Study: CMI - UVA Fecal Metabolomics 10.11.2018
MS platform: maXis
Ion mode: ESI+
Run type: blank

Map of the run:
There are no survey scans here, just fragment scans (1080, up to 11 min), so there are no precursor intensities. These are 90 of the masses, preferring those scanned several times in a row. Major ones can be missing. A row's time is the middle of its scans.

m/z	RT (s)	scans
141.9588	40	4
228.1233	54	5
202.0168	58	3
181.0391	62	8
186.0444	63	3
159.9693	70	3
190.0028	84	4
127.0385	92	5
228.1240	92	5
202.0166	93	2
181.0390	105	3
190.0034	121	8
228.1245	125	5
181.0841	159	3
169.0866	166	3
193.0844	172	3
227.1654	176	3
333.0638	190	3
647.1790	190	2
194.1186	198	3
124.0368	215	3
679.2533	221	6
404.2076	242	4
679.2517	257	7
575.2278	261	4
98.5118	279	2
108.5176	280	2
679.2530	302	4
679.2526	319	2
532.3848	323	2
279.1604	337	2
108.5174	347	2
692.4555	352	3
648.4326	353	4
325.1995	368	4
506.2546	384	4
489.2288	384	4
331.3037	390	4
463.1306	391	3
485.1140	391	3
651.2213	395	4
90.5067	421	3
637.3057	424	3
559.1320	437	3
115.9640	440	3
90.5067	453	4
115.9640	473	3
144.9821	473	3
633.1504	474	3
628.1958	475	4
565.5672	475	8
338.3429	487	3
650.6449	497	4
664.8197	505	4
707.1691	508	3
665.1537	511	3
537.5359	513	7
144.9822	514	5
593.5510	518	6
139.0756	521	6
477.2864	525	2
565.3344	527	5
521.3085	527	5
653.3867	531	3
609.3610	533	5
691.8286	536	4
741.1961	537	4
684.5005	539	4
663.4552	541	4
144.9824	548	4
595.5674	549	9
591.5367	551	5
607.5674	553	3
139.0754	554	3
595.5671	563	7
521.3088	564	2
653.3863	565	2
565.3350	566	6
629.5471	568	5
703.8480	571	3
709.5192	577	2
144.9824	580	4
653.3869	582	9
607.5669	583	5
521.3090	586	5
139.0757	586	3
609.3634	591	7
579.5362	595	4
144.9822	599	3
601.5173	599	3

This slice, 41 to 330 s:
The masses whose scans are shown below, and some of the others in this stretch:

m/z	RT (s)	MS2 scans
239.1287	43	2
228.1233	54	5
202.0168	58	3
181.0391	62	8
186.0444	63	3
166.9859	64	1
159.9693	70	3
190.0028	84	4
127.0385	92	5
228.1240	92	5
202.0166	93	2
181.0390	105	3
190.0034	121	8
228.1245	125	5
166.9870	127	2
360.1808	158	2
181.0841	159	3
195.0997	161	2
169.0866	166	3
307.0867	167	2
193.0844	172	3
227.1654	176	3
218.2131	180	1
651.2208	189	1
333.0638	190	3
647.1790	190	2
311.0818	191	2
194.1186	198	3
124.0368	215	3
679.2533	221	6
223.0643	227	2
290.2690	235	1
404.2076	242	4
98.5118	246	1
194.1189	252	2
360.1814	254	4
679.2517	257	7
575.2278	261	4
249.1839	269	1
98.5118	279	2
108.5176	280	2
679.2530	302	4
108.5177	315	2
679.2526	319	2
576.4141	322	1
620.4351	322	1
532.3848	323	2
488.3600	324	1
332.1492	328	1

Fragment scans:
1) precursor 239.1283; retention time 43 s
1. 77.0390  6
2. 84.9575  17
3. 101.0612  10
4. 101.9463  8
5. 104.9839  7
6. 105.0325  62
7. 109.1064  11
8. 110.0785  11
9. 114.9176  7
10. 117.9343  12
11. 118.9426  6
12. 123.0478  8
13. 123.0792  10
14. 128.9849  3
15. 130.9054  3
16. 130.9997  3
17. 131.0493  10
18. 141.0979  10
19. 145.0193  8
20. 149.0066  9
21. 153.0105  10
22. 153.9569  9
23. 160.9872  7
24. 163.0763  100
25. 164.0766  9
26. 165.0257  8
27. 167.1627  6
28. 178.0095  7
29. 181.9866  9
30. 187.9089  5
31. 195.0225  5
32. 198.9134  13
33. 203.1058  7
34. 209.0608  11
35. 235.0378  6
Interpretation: Likely formula C13H18O4 ([M+H]+, ion C13H19O4+). Likely class: Benzene and substituted derivatives.
Peak formulas, by exact mass: 77.0390: C6H5+ | 105.0325: C7H5O+ | 131.0493: C9H7O+ | 163.0763: C10H11O2+ (C3H8O2 lost) | 203.1058: C13H15O2+ (2 H2O lost)

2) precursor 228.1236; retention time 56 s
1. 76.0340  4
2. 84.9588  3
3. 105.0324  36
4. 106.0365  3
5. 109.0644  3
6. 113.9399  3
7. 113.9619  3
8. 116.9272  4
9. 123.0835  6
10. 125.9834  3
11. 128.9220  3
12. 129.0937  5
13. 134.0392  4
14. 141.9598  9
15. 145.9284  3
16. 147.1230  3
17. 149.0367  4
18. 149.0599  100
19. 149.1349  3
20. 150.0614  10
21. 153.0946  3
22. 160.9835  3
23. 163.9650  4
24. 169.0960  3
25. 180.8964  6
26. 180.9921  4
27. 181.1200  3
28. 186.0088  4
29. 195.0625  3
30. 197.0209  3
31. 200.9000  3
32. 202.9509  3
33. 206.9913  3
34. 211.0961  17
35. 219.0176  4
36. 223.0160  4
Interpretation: The ion is C11H18NO4+.
Peak formulas, by exact mass: 105.0324: C7H5O+ | 149.0599: C9H9O2+ | 211.0961: C11H15O4+ (NH3 lost)

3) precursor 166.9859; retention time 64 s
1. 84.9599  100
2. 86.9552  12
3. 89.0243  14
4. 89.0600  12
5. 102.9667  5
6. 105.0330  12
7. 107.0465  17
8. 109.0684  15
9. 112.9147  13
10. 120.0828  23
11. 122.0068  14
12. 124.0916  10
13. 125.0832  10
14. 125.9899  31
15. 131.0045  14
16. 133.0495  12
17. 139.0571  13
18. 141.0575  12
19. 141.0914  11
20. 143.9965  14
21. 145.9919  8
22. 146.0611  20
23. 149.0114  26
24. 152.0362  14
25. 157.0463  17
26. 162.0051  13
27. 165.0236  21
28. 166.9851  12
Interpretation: Reads as inorganic or metal-containing ion. This scan alone may not settle the call.

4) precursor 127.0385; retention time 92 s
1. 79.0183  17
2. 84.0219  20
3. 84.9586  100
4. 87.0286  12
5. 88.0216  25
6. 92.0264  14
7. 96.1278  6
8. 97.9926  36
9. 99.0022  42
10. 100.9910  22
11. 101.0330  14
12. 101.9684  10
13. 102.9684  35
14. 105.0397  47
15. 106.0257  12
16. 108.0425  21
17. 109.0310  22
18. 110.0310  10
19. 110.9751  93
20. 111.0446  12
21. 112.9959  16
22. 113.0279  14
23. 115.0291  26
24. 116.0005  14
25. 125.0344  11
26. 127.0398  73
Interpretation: Ion formula probably C6H7O3+. This scan alone may not settle the call. Much of the strong signal is not assigned to this ion.

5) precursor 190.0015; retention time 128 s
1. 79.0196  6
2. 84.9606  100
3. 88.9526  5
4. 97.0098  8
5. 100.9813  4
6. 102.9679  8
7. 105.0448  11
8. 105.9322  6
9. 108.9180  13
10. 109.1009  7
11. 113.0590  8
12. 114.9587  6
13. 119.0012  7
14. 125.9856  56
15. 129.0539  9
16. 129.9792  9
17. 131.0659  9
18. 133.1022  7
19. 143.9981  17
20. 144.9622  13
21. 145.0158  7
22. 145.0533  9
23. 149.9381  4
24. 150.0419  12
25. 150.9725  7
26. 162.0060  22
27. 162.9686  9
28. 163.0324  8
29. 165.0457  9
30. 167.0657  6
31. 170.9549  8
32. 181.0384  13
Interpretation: Reads as inorganic or metal-containing ion. This scan alone may not settle the call.

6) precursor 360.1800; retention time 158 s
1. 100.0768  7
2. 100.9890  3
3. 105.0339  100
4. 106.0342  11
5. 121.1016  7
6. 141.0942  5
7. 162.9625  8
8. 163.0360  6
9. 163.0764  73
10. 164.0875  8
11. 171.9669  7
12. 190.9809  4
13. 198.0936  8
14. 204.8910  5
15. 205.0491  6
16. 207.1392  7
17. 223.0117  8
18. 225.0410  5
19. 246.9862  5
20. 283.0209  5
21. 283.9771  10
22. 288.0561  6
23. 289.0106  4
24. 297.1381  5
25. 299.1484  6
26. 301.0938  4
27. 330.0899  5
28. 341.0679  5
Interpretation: The ion is C20H26NO5+.
Peak formulas, by exact mass: 100.0768: C5H10NO+ | 105.0339: C7H5O+ | 121.1016: C9H13+ | 163.0764: C10H11O2+ | 205.0491: C11H9O4+ | 207.1392: C13H19O2+

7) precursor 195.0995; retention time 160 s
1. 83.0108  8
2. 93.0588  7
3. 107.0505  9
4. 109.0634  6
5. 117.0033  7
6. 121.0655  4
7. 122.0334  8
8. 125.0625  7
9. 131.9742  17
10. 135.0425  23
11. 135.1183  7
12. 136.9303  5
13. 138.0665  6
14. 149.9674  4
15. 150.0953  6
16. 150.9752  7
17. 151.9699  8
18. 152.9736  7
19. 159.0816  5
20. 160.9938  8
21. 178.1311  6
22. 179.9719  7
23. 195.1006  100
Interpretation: Ion formula probably C9H16NaO3+. This scan alone may not settle the call.

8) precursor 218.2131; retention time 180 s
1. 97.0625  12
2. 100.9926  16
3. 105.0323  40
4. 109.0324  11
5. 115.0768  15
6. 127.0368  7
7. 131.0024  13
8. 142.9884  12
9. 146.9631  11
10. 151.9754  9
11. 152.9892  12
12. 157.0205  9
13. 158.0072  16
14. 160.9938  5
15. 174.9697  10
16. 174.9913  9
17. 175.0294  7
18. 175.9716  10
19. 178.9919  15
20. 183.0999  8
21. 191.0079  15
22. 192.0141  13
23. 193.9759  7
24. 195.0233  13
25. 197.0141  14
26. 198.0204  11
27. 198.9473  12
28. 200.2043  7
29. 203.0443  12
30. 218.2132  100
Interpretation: Ion formula probably C12H28NO2+. This scan alone may not settle the call. Much of the strong signal is not assigned to this ion.

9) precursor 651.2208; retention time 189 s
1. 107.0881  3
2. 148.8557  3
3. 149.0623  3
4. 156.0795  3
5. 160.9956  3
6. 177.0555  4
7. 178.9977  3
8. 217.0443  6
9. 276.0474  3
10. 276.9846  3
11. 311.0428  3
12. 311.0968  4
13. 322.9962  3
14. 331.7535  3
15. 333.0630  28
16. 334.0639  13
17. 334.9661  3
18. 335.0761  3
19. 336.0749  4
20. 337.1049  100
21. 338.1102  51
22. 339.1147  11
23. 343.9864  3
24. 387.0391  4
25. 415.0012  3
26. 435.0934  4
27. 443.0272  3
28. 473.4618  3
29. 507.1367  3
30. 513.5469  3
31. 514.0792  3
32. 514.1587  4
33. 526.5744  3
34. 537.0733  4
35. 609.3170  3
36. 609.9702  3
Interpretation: Tentatively Diethylene glycol dibenzoate, O=C(OCCOCCOC(=O)c1ccccc1)c1ccccc1 (C18H18O5, [2M+Na]+). Another ion of the same compound would help confirm this.
Peak formulas, by exact mass: 333.0630: C16H13O8+ | 338.1102: C27H14+•

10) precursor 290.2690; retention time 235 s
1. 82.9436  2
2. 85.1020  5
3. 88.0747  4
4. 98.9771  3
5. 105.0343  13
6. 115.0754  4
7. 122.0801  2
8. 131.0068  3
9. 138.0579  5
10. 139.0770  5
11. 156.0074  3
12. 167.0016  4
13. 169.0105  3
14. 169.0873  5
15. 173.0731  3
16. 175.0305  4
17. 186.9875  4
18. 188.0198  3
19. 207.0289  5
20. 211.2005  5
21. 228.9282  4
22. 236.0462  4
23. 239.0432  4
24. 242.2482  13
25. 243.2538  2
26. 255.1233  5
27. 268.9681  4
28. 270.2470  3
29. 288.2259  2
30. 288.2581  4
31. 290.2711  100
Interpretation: Ion formula probably C16H36NO3+.

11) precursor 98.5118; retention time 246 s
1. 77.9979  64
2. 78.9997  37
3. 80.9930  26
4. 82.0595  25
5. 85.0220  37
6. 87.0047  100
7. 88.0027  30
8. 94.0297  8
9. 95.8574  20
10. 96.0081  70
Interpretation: Formula: undetermined. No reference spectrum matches.

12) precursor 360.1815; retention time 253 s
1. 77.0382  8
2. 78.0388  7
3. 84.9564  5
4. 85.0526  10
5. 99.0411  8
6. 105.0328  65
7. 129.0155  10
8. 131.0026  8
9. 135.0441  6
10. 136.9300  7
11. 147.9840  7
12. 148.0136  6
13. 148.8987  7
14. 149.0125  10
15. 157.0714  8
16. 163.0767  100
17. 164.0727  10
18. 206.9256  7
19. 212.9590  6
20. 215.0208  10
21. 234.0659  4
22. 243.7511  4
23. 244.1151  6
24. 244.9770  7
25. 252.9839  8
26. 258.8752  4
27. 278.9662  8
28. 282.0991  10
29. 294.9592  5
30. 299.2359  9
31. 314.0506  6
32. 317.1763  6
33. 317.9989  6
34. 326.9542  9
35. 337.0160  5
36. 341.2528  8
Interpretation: Ion formula probably C20H26NO5+.
Peak formulas, by exact mass: 77.0382: C6H5+ | 105.0328: C7H5O+ | 135.0441: C8H7O2+ | 163.0767: C10H11O2+ | 317.1763: C19H25O4+ (HNCO lost)

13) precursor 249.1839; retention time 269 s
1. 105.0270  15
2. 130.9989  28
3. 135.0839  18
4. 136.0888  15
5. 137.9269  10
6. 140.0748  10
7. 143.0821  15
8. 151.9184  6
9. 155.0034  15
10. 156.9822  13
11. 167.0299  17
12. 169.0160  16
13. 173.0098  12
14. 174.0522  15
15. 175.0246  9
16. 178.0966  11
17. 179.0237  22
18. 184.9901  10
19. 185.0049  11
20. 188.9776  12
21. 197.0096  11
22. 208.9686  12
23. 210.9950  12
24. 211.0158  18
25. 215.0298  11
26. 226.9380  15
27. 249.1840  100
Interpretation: Ion formula probably C16H25O2+. May be an in-source fragment. Much of the strong signal is not assigned to this ion.

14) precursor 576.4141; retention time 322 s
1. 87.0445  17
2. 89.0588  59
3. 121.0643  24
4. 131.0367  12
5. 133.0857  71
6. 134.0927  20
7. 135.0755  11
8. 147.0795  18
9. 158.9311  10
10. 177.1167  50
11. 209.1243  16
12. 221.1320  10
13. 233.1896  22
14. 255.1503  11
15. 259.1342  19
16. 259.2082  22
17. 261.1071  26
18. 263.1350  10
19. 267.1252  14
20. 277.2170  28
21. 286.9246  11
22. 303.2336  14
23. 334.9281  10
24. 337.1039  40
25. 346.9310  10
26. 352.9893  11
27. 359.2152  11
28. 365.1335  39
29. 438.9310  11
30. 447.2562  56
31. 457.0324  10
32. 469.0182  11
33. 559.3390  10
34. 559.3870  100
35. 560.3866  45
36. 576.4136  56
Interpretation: Precursor loses NH3 to 559.3870. Fragments with one fitting formula: 89.0588 C4H9O2+, 87.0445 C4H7O2+. Formula: undetermined. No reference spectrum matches.

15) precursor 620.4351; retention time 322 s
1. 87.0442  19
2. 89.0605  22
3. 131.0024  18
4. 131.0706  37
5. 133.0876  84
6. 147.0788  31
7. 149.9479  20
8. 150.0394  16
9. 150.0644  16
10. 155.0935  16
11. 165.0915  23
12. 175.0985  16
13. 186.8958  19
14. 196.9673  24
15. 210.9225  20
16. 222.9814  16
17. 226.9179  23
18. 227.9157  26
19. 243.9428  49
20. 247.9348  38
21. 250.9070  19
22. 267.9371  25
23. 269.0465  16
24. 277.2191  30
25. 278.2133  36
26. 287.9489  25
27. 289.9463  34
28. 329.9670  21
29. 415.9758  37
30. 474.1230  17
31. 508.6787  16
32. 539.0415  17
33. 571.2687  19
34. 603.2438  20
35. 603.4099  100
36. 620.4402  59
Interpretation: Precursor loses NH3 to 603.4099. Fragments with one fitting formula: 89.0605 C4H9O2+, 87.0442 C4H7O2+. Formula: undetermined. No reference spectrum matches.

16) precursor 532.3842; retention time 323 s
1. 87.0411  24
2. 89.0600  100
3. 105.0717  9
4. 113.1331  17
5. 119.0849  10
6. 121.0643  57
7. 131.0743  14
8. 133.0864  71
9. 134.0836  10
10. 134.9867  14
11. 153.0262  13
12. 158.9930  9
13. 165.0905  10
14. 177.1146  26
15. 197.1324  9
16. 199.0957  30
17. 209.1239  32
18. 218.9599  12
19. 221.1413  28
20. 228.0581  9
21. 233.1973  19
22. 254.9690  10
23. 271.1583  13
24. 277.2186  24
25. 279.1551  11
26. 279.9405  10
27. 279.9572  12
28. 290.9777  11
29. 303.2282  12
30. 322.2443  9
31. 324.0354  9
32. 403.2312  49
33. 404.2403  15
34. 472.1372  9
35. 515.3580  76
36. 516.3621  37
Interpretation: Ion formula probably C28H54NO8+.
Peak formulas, by exact mass: 113.1331: C8H17+ | 119.0849: C9H11+ | 121.0643: C8H9O+ | 158.9930: C5H3O6+ | 165.0905: C10H13O2+ | 197.1324: C15H17+ | 199.0957: C10H15O4+ | 271.1583: C17H21NO2+• | 277.2186: C18H29O2+ | 403.2312: C20H35O8+ | 515.3580: C28H51O8+ (NH3 lost)

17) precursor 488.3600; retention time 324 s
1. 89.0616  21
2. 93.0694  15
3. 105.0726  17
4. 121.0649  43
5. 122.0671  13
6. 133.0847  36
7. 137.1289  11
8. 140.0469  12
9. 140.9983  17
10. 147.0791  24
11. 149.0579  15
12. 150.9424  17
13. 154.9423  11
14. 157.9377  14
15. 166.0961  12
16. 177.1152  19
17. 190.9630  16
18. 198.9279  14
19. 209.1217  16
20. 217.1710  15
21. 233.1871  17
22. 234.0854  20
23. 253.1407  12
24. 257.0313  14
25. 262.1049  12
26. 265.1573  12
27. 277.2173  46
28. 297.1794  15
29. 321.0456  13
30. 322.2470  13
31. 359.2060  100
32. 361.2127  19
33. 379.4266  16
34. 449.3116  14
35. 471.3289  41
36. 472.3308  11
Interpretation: Ion formula probably C26H50NO7+. This scan alone may not settle the call.

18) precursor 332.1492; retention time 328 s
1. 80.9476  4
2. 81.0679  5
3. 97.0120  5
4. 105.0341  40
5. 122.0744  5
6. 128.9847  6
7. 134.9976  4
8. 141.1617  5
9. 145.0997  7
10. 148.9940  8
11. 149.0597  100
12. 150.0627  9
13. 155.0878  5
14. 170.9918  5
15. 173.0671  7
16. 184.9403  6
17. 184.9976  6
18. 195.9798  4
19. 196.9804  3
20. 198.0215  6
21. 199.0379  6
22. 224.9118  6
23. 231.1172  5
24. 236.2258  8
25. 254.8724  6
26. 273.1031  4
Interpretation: The ion is C18H22NO5+.
Peak formulas, by exact mass: 105.0341: C7H5O+ | 149.0597: C9H9O2+ | 199.0379: C12H7O3+

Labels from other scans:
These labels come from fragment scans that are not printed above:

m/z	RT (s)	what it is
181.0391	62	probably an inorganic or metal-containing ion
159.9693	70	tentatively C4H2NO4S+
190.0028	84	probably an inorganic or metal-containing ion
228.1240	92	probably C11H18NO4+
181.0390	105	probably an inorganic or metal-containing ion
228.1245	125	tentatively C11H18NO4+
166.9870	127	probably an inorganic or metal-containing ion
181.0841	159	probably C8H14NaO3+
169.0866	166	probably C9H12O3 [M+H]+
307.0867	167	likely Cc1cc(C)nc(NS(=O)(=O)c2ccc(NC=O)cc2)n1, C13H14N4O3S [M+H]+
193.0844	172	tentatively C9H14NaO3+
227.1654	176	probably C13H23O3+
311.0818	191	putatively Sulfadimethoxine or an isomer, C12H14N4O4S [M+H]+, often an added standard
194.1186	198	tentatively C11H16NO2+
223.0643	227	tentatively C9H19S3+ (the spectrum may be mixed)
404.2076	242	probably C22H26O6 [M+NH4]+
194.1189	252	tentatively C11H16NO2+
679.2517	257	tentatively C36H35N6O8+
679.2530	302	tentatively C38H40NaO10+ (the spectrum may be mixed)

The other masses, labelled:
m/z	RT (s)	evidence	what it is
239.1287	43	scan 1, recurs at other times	probably C13H18O4 [M+H]+ (perhaps background, or a peak's tail)
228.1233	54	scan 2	C11H18NO4+
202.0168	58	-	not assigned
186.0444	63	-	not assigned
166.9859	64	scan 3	probably an inorganic or metal-containing ion
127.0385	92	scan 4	tentatively C6H7O3+ (the spectrum may be mixed)
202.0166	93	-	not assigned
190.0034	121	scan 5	probably an inorganic or metal-containing ion
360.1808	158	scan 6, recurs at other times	C20H26NO5+ (perhaps background, or a peak's tail)
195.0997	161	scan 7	tentatively C9H16NaO3+
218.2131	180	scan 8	tentatively C12H28NO2+ (the spectrum may be mixed)
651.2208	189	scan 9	tentatively Diethylene glycol dibenzoate, C18H18O5 [2M+Na]+, usually a lab contaminant
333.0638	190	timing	probably [M+Na]+ of the molecule that gives 311.0818 (putatively Sulfadimethoxine or an isomer), often an added standard
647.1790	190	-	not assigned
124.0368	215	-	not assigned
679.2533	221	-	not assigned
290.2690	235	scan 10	tentatively C16H36NO3+
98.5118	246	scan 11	not assigned
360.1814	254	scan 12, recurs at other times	tentatively C20H26NO5+ (perhaps background, or a peak's tail)
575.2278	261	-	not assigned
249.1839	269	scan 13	tentatively C16H25O2+ (the spectrum may be mixed)
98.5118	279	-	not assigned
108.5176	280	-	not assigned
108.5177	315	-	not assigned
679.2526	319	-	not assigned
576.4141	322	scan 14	not assigned
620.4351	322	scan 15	not assigned
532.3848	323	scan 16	tentatively C28H54NO8+
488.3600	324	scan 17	tentatively C26H50NO7+
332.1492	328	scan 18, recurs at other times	C18H22NO5+ (perhaps background, or a peak's tail)

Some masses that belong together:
- At 191 s, 2 masses probably come from one molecule, putatively Sulfadimethoxine or an isomer (C12H14N4O4S), often an added standard: 311.0818 [M+H]+ and 333.0638 [M+Na]+.